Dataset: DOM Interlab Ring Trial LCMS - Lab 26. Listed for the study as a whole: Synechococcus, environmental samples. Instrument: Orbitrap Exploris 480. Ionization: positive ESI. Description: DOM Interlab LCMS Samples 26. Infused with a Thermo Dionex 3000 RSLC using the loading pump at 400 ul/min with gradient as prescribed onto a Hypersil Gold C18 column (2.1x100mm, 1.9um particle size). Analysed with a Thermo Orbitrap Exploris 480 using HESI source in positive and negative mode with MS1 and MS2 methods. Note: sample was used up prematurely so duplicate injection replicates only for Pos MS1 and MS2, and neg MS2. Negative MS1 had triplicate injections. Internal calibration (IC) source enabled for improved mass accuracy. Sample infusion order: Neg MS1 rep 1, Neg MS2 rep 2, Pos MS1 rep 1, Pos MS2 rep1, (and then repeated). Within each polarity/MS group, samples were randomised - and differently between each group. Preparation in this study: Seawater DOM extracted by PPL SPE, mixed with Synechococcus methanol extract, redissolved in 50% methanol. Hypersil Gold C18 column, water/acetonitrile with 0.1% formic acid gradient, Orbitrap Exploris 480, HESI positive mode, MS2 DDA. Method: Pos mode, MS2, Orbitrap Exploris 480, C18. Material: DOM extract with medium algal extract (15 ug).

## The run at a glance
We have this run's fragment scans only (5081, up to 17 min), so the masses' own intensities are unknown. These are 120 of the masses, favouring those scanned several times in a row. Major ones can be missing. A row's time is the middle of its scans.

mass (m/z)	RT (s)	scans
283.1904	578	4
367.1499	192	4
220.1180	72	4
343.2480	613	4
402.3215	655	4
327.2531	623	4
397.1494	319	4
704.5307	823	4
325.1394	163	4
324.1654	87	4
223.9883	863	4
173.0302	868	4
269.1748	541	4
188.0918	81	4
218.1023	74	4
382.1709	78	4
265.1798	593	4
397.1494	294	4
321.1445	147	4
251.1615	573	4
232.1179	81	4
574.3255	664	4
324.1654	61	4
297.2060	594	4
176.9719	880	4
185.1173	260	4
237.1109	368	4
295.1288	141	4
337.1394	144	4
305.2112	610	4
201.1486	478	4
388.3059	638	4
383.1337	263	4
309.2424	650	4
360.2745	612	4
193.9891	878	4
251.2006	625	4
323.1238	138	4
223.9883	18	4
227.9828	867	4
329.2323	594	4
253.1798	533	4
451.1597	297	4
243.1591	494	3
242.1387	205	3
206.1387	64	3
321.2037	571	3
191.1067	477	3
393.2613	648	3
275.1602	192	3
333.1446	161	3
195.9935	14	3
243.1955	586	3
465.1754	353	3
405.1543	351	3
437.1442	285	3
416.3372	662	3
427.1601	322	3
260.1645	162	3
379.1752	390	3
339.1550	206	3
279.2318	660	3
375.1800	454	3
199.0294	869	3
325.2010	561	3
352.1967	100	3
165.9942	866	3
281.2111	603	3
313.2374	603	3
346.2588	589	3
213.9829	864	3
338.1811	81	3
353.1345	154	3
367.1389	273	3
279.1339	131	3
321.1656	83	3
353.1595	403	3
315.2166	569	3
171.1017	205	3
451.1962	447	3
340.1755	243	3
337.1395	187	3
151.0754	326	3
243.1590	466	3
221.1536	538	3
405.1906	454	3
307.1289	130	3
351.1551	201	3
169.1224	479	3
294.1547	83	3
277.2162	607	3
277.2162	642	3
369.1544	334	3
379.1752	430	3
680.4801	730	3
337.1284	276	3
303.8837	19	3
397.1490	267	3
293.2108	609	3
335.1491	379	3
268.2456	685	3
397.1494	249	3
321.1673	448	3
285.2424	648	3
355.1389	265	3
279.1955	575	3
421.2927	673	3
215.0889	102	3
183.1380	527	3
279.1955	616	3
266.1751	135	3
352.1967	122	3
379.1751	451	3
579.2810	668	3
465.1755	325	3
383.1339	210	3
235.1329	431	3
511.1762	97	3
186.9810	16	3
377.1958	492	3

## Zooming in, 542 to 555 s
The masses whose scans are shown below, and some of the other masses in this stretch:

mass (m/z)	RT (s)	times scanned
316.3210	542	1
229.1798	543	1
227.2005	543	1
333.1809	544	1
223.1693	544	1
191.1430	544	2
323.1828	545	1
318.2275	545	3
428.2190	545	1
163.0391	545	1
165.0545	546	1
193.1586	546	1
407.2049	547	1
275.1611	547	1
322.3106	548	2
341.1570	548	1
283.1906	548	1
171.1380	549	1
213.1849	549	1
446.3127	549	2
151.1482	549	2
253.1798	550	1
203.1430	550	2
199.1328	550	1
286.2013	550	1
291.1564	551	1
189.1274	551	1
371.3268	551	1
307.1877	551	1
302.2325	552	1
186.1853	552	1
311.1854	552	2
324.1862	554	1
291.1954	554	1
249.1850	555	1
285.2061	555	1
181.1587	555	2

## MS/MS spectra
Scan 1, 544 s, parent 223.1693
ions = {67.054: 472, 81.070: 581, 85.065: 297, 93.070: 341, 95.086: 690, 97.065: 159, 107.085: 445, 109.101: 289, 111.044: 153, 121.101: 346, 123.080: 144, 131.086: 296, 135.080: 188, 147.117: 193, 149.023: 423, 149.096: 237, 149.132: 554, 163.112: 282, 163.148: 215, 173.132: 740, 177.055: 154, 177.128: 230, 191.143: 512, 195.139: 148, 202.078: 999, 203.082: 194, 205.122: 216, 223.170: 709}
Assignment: Composition C14H23O2+; not identified further.
Annotated peaks:
  67.054: C5H7+
  81.070: C6H9+
  85.065: C5H9O+
  93.070: C7H9+
  95.086: C7H11+
  97.065: C6H9O+
  107.085: C8H11+
  109.101: C8H13+
  111.044: C6H7O2+
  121.101: C9H13+
  123.080: C8H11O+
  135.080: C9H11O+
  147.117: C11H15+
  149.096: C10H13O+
  149.132: C11H17+
  163.112: C11H15O+
  163.148: C12H19+
  173.132: C13H17+
  177.128: C12H17O+
  191.143: C13H19O+
  195.139: C12H19O2+
  223.170: C14H23O2+ (precursor)

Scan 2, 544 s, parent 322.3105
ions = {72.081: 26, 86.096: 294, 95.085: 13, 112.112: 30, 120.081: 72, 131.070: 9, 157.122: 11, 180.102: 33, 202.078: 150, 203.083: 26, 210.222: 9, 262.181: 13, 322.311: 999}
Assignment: Tentative composition C21H40NO+.
Annotated peaks:
  72.081: C4H10N+
  86.096: C5H12N+
  95.085: C7H11+
  112.112: C7H14N+
  120.081: C8H10N+
  322.311: C21H40NO+ (precursor)

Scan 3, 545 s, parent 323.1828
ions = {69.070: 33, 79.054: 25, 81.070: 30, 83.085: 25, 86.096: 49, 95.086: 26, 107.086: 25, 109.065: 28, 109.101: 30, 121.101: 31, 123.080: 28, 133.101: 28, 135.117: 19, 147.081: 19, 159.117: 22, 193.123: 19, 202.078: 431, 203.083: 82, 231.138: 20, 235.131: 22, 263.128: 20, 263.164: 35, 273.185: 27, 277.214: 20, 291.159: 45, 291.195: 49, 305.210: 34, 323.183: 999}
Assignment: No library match. No formula scored well. Low-mass fragments fit 159.117 C12H15+, 133.101 C10H13+, 123.080 C8H11O+, 121.101 C9H13+, 109.101 C8H13+, 109.065 C7H9O+, 107.086 C8H11+, 95.086 C7H11+, 86.096 C5H12N+, 83.085 C6H11+, 81.070 C6H9+, 79.054 C6H7+, 69.070 C5H9+.

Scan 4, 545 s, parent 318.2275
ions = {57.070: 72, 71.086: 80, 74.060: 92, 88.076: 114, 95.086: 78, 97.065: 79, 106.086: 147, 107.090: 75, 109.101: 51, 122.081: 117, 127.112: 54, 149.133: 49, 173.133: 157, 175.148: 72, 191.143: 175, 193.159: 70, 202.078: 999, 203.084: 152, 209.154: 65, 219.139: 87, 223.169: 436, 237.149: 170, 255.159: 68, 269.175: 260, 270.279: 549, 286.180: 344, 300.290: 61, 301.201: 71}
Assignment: Tentative composition C16H32NO5+.

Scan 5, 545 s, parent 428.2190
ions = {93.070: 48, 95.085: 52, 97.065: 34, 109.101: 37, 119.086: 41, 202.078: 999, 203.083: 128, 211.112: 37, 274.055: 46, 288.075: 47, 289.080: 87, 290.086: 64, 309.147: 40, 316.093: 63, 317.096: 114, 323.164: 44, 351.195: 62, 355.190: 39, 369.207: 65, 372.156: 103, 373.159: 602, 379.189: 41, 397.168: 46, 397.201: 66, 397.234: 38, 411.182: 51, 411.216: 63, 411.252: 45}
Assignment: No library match. No formula scored well. Mass differences fit C4H8 to 372.156. Low-mass fragments fit 95.085 C7H11+.

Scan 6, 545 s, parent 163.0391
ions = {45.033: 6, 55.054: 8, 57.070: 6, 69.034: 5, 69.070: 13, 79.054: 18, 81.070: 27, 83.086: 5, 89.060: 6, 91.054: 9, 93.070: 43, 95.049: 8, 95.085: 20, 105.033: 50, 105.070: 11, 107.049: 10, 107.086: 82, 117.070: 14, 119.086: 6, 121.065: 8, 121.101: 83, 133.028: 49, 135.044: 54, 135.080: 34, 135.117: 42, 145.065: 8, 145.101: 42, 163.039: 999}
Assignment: Composition C9H7O3+; not identified further.

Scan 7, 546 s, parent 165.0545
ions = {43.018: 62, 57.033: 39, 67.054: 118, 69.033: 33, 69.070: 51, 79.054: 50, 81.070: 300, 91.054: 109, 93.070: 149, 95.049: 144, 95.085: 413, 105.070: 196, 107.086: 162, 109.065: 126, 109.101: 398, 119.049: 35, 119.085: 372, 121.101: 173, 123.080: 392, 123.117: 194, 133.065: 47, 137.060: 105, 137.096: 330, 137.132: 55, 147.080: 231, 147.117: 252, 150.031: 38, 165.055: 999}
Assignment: Composition C9H9O3+; not identified further.

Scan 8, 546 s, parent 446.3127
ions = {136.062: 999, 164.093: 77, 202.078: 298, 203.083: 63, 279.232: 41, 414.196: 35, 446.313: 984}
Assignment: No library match. Tentative formulas, best first: C24H40N5O3+, score 0.28. Low-mass fragments fit 164.093 C7H10N5+, 136.062 C5H6N5+. Often a marker: 136.062 (protonated adenine); isomers are possible.

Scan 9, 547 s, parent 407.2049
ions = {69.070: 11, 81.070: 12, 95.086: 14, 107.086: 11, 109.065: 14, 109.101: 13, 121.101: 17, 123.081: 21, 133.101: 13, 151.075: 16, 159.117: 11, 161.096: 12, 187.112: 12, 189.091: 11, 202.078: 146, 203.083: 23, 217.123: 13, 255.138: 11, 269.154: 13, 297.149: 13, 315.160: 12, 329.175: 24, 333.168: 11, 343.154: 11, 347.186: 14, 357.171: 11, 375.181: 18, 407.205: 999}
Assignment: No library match. No formula scored well. Low-mass fragments fit 159.117 C12H15+, 151.075 C9H11O2+, 133.101 C10H13+, 123.081 C8H11O+, 121.101 C9H13+, 109.101 C8H13+, 109.065 C7H9O+, 107.086 C8H11+, 95.086 C7H11+, 81.070 C6H9+, 69.070 C5H9+.

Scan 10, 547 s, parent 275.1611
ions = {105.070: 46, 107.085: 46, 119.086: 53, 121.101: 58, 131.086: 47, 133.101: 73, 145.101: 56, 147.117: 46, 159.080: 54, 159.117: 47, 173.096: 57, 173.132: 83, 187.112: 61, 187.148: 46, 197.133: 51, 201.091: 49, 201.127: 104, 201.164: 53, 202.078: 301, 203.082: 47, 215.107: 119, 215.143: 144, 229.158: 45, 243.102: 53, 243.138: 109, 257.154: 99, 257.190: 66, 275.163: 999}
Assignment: Tentative composition C15H24NaO3+. This ion alone may not settle the call.
Annotated peaks:
  105.070: C8H9+
  107.085: C8H11+
  119.086: C9H11+
  121.101: C9H13+
  131.086: C10H11+
  133.101: C10H13+
  145.101: C11H13+
  147.117: C11H15+
  159.117: C12H15+
  173.096: C12H13O+
  173.132: C13H17+
  187.112: C13H15O+
  187.148: C14H19+
  197.133: C15H17+
  201.127: C14H17O+
  201.164: C15H21+
  215.143: C15H19O+
  275.163: C15H24NaO3+ (precursor)

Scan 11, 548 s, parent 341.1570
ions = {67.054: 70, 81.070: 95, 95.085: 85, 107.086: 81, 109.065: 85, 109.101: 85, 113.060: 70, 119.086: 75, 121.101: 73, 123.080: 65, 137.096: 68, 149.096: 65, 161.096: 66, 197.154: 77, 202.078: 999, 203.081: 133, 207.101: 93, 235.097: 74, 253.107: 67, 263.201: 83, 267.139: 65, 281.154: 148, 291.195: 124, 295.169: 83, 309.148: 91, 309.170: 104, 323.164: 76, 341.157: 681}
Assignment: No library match. No formula scored well. Low-mass fragments fit 149.096 C10H13O+, 137.096 C9H13O+, 123.080 C8H11O+, 121.101 C9H13+, 119.086 C9H11+, 113.060 C6H9O2+, 109.101 C8H13+, 109.065 C7H9O+, 107.086 C8H11+, 95.085 C7H11+, 81.070 C6H9+, 67.054 C5H7+.

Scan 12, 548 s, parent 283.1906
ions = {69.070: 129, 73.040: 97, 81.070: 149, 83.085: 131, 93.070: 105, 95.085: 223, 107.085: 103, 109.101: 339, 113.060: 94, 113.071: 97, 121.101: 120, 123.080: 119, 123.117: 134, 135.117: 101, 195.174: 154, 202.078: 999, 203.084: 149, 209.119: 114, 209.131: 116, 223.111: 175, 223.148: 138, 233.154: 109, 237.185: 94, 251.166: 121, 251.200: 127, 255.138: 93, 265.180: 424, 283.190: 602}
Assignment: Ion C16H27O4+, likely [M+H]+ of C16H26O4; structure open.
Annotated peaks:
  69.070: C5H9+
  81.070: C6H9+
  83.085: C6H11+
  93.070: C7H9+
  95.085: C7H11+
  107.085: C8H11+
  109.101: C8H13+
  113.060: C6H9O2+
  121.101: C9H13+
  123.080: C8H11O+
  123.117: C9H15+
  135.117: C10H15+
  195.174: C13H23O+
  233.154: C15H21O2+
  237.185: C15H25O2+
  265.180: C16H25O3+
  283.190: C16H27O4+ (precursor)

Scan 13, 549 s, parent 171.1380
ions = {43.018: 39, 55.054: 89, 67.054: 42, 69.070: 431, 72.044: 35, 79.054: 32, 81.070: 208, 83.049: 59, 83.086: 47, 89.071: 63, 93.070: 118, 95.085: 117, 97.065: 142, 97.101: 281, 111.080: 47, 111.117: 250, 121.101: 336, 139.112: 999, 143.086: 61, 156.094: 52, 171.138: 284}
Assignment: Tentatively the lipid FA 9:1 methyl ester (C10H18O2, [M+H]+).
Annotated peaks:
  55.054: C4H7+
  67.054: C5H7+
  69.070: C5H9+
  81.070: C6H9+
  83.049: C5H7O+
  83.086: C6H11+
  93.070: C7H9+
  95.085: C7H11+
  97.065: C6H9O+
  97.101: C7H13+
  111.080: C7H11O+
  111.117: C8H15+
  121.101: C9H13+
  139.112: C9H15O+
  171.138: C10H19O2+ (precursor)

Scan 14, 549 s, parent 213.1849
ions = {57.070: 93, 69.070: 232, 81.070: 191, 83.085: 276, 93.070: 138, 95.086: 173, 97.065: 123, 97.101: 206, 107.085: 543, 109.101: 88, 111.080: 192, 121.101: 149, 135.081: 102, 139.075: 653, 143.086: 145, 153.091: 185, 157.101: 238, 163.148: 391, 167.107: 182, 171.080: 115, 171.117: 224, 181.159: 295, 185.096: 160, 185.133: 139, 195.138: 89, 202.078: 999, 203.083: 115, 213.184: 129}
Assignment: Ion C13H25O2+, likely [M+H]+ of C13H24O2; structure open.

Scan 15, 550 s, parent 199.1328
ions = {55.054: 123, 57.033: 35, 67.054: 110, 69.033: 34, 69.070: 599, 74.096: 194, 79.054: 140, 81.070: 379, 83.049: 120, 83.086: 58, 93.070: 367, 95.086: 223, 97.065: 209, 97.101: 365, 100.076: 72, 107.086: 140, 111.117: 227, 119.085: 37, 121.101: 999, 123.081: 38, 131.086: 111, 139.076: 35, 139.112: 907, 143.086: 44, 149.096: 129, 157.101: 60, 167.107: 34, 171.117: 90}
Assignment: Composition C11H19O3+; not identified further.
Annotated peaks:
  55.054: C4H7+
  67.054: C5H7+
  69.070: C5H9+
  79.054: C6H7+
  81.070: C6H9+
  83.049: C5H7O+
  83.086: C6H11+
  93.070: C7H9+
  95.086: C7H11+
  97.065: C6H9O+
  97.101: C7H13+
  107.086: C8H11+
  111.117: C8H15+
  121.101: C9H13+
  131.086: C10H11+
  139.112: C9H15O+
  149.096: C10H13O+

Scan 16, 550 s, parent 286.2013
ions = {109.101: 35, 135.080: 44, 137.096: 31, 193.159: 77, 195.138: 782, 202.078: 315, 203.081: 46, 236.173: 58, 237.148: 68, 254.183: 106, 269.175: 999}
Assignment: Ion C15H28NO4+, likely [M+NH4]+ of C15H24O4; structure open.
Annotated peaks:
  135.080: C9H11O+
  193.159: C13H21O+
  195.138: C12H19O2+
  237.148: C14H21O3+
  269.175: C15H25O4+

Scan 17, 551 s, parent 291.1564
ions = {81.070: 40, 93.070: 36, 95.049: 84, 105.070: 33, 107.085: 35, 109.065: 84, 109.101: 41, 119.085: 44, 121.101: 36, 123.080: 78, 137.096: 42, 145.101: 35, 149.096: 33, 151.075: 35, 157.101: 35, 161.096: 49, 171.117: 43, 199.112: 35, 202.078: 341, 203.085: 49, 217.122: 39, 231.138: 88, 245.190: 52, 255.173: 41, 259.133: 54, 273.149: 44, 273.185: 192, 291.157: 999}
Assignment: Appears at about the same time as scan 16, and together they fit one molecule, C15H24O4, as [M+NH4]+ there and [M+Na]+ here. So this ion is probably C15H24NaO4+.
Annotated peaks:
  81.070: C6H9+
  93.070: C7H9+
  95.049: C6H7O+
  105.070: C8H9+
  107.085: C8H11+
  109.065: C7H9O+
  109.101: C8H13+
  119.085: C9H11+
  121.101: C9H13+
  123.080: C8H11O+
  137.096: C9H13O+
  145.101: C11H13+
  149.096: C10H13O+
  151.075: C9H11O2+
  157.101: C12H13+
  161.096: C11H13O+
  171.117: C13H15+
  199.112: C14H15O+
  217.122: C14H17O2+
  231.138: C15H19O2+
  291.157: C15H24NaO4+ (precursor)

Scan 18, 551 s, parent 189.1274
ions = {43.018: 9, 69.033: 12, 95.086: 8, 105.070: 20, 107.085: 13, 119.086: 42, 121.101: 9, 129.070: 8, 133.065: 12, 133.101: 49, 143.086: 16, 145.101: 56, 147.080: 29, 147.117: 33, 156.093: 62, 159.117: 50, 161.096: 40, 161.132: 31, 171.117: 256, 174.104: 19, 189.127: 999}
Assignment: Composition C13H17O+; not identified further.
Annotated peaks:
  69.033: C4H5O+
  105.070: C8H9+
  107.085: C8H11+
  119.086: C9H11+
  133.065: C9H9O+
  133.101: C10H13+
  143.086: C11H11+
  145.101: C11H13+
  147.080: C10H11O+
  147.117: C11H15+
  156.093: C12H12+•
  159.117: C12H15+
  161.096: C11H13O+
  161.132: C12H17+
  171.117: C13H15+
  189.127: C13H17O+ (precursor)

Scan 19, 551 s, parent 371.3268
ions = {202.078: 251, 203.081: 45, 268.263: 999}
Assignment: Composition C21H43N2O3+; not identified further.
Annotated peaks:
  268.263: C17H34NO+

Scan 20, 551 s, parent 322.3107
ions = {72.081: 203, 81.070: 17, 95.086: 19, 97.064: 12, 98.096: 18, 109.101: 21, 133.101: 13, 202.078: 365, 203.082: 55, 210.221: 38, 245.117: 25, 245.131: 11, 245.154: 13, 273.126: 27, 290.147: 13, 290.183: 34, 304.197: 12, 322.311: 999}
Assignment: Ion C21H40NO+, likely [M+H]+ of C21H39NO; structure open.

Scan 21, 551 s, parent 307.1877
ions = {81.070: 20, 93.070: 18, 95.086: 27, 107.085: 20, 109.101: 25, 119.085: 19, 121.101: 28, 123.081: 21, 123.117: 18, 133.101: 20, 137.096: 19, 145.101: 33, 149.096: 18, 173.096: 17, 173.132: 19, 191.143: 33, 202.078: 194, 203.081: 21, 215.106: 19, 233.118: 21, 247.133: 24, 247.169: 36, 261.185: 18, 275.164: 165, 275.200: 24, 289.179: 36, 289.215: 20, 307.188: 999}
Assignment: Tentative composition C16H28NaO4+. This ion alone may not settle the call.

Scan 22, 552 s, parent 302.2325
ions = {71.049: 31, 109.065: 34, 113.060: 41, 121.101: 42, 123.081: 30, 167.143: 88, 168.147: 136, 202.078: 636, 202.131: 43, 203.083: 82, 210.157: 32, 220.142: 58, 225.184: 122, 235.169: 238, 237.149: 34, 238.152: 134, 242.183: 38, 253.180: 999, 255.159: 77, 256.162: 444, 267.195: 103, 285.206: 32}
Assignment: Ion C16H32NO4+, likely [M+NH4]+ of C16H28O4; structure open.
Annotated peaks:
  113.060: C6H9O2+
  121.101: C9H13+
  167.143: C11H19O+
  225.184: C14H25O2+
  235.169: C15H23O2+
  253.180: C15H25O3+
  267.195: C16H27O3+

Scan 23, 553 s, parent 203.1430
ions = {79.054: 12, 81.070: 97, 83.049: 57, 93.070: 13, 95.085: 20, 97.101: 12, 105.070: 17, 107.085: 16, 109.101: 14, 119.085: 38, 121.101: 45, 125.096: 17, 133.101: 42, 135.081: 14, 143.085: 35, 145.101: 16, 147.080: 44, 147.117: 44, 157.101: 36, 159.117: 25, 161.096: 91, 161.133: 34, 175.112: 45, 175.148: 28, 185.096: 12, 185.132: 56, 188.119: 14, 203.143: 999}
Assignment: Composition C14H19O+; not identified further.
Annotated peaks:
  79.054: C6H7+
  81.070: C6H9+
  83.049: C5H7O+
  93.070: C7H9+
  95.085: C7H11+
  97.101: C7H13+
  105.070: C8H9+
  107.085: C8H11+
  109.101: C8H13+
  119.085: C9H11+
  121.101: C9H13+
  125.096: C8H13O+
  133.101: C10H13+
  135.081: C9H11O+
  143.085: C11H11+
  145.101: C11H13+
  147.080: C10H11O+
  147.117: C11H15+
  157.101: C12H13+
  159.117: C12H15+
  161.096: C11H13O+
  161.133: C12H17+
  175.112: C12H15O+
  175.148: C13H19+
  185.132: C14H17+
  188.119: C13H16O+•
  203.143: C14H19O+ (precursor)

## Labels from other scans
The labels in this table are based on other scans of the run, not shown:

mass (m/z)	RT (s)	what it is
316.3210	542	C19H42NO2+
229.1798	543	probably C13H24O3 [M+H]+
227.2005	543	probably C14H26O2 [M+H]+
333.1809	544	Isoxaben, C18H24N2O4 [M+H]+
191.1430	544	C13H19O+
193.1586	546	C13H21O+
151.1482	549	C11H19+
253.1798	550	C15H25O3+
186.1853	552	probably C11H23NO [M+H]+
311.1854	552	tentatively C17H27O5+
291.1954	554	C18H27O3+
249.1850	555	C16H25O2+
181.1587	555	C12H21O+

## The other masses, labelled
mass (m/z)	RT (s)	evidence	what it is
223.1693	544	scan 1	C14H23O2+, in a PEG-type series, so probably a contaminant
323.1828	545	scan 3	no label
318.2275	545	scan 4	tentatively C16H32NO5+
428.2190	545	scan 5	no label
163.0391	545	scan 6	probably C9H7O3+
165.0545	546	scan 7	probably C9H9O3+
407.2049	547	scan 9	no label
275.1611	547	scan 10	tentatively C15H24NaO3+
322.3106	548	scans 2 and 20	probably C21H39NO [M+H]+
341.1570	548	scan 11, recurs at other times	no label (perhaps background, or a peak's tail)
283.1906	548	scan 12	probably C16H26O4 [M+H]+
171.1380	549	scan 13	tentatively FA 9:1 methyl ester, C10H18O2 [M+H]+
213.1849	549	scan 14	probably C13H24O2 [M+H]+
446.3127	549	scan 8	no label
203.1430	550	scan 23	C14H19O+
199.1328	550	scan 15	C11H19O3+
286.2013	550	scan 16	probably C15H24O4 [M+NH4]+
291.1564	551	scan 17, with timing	probably [M+Na]+ of the molecule that gives 286.2013 (C15H24O4)
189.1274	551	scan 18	C13H17O+
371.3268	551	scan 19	C21H43N2O3+
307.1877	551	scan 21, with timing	probably [M+Na]+ of the molecule that gives 302.2325 (C16H28O4)
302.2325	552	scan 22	probably C16H28O4 [M+NH4]+
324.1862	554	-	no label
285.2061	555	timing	probably [M+H]+ of the molecule that gives 302.2325 (C16H28O4)

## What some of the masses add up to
- At 550 s, 2 masses probably come from one molecule, C15H24O4: 286.2013 [M+NH4]+ and 291.1564 [M+Na]+.
- At 552 s, 3 masses probably come from one molecule, C16H28O4: 302.2325 [M+NH4]+, 285.2061 [M+H]+ and 307.1877 [M+Na]+.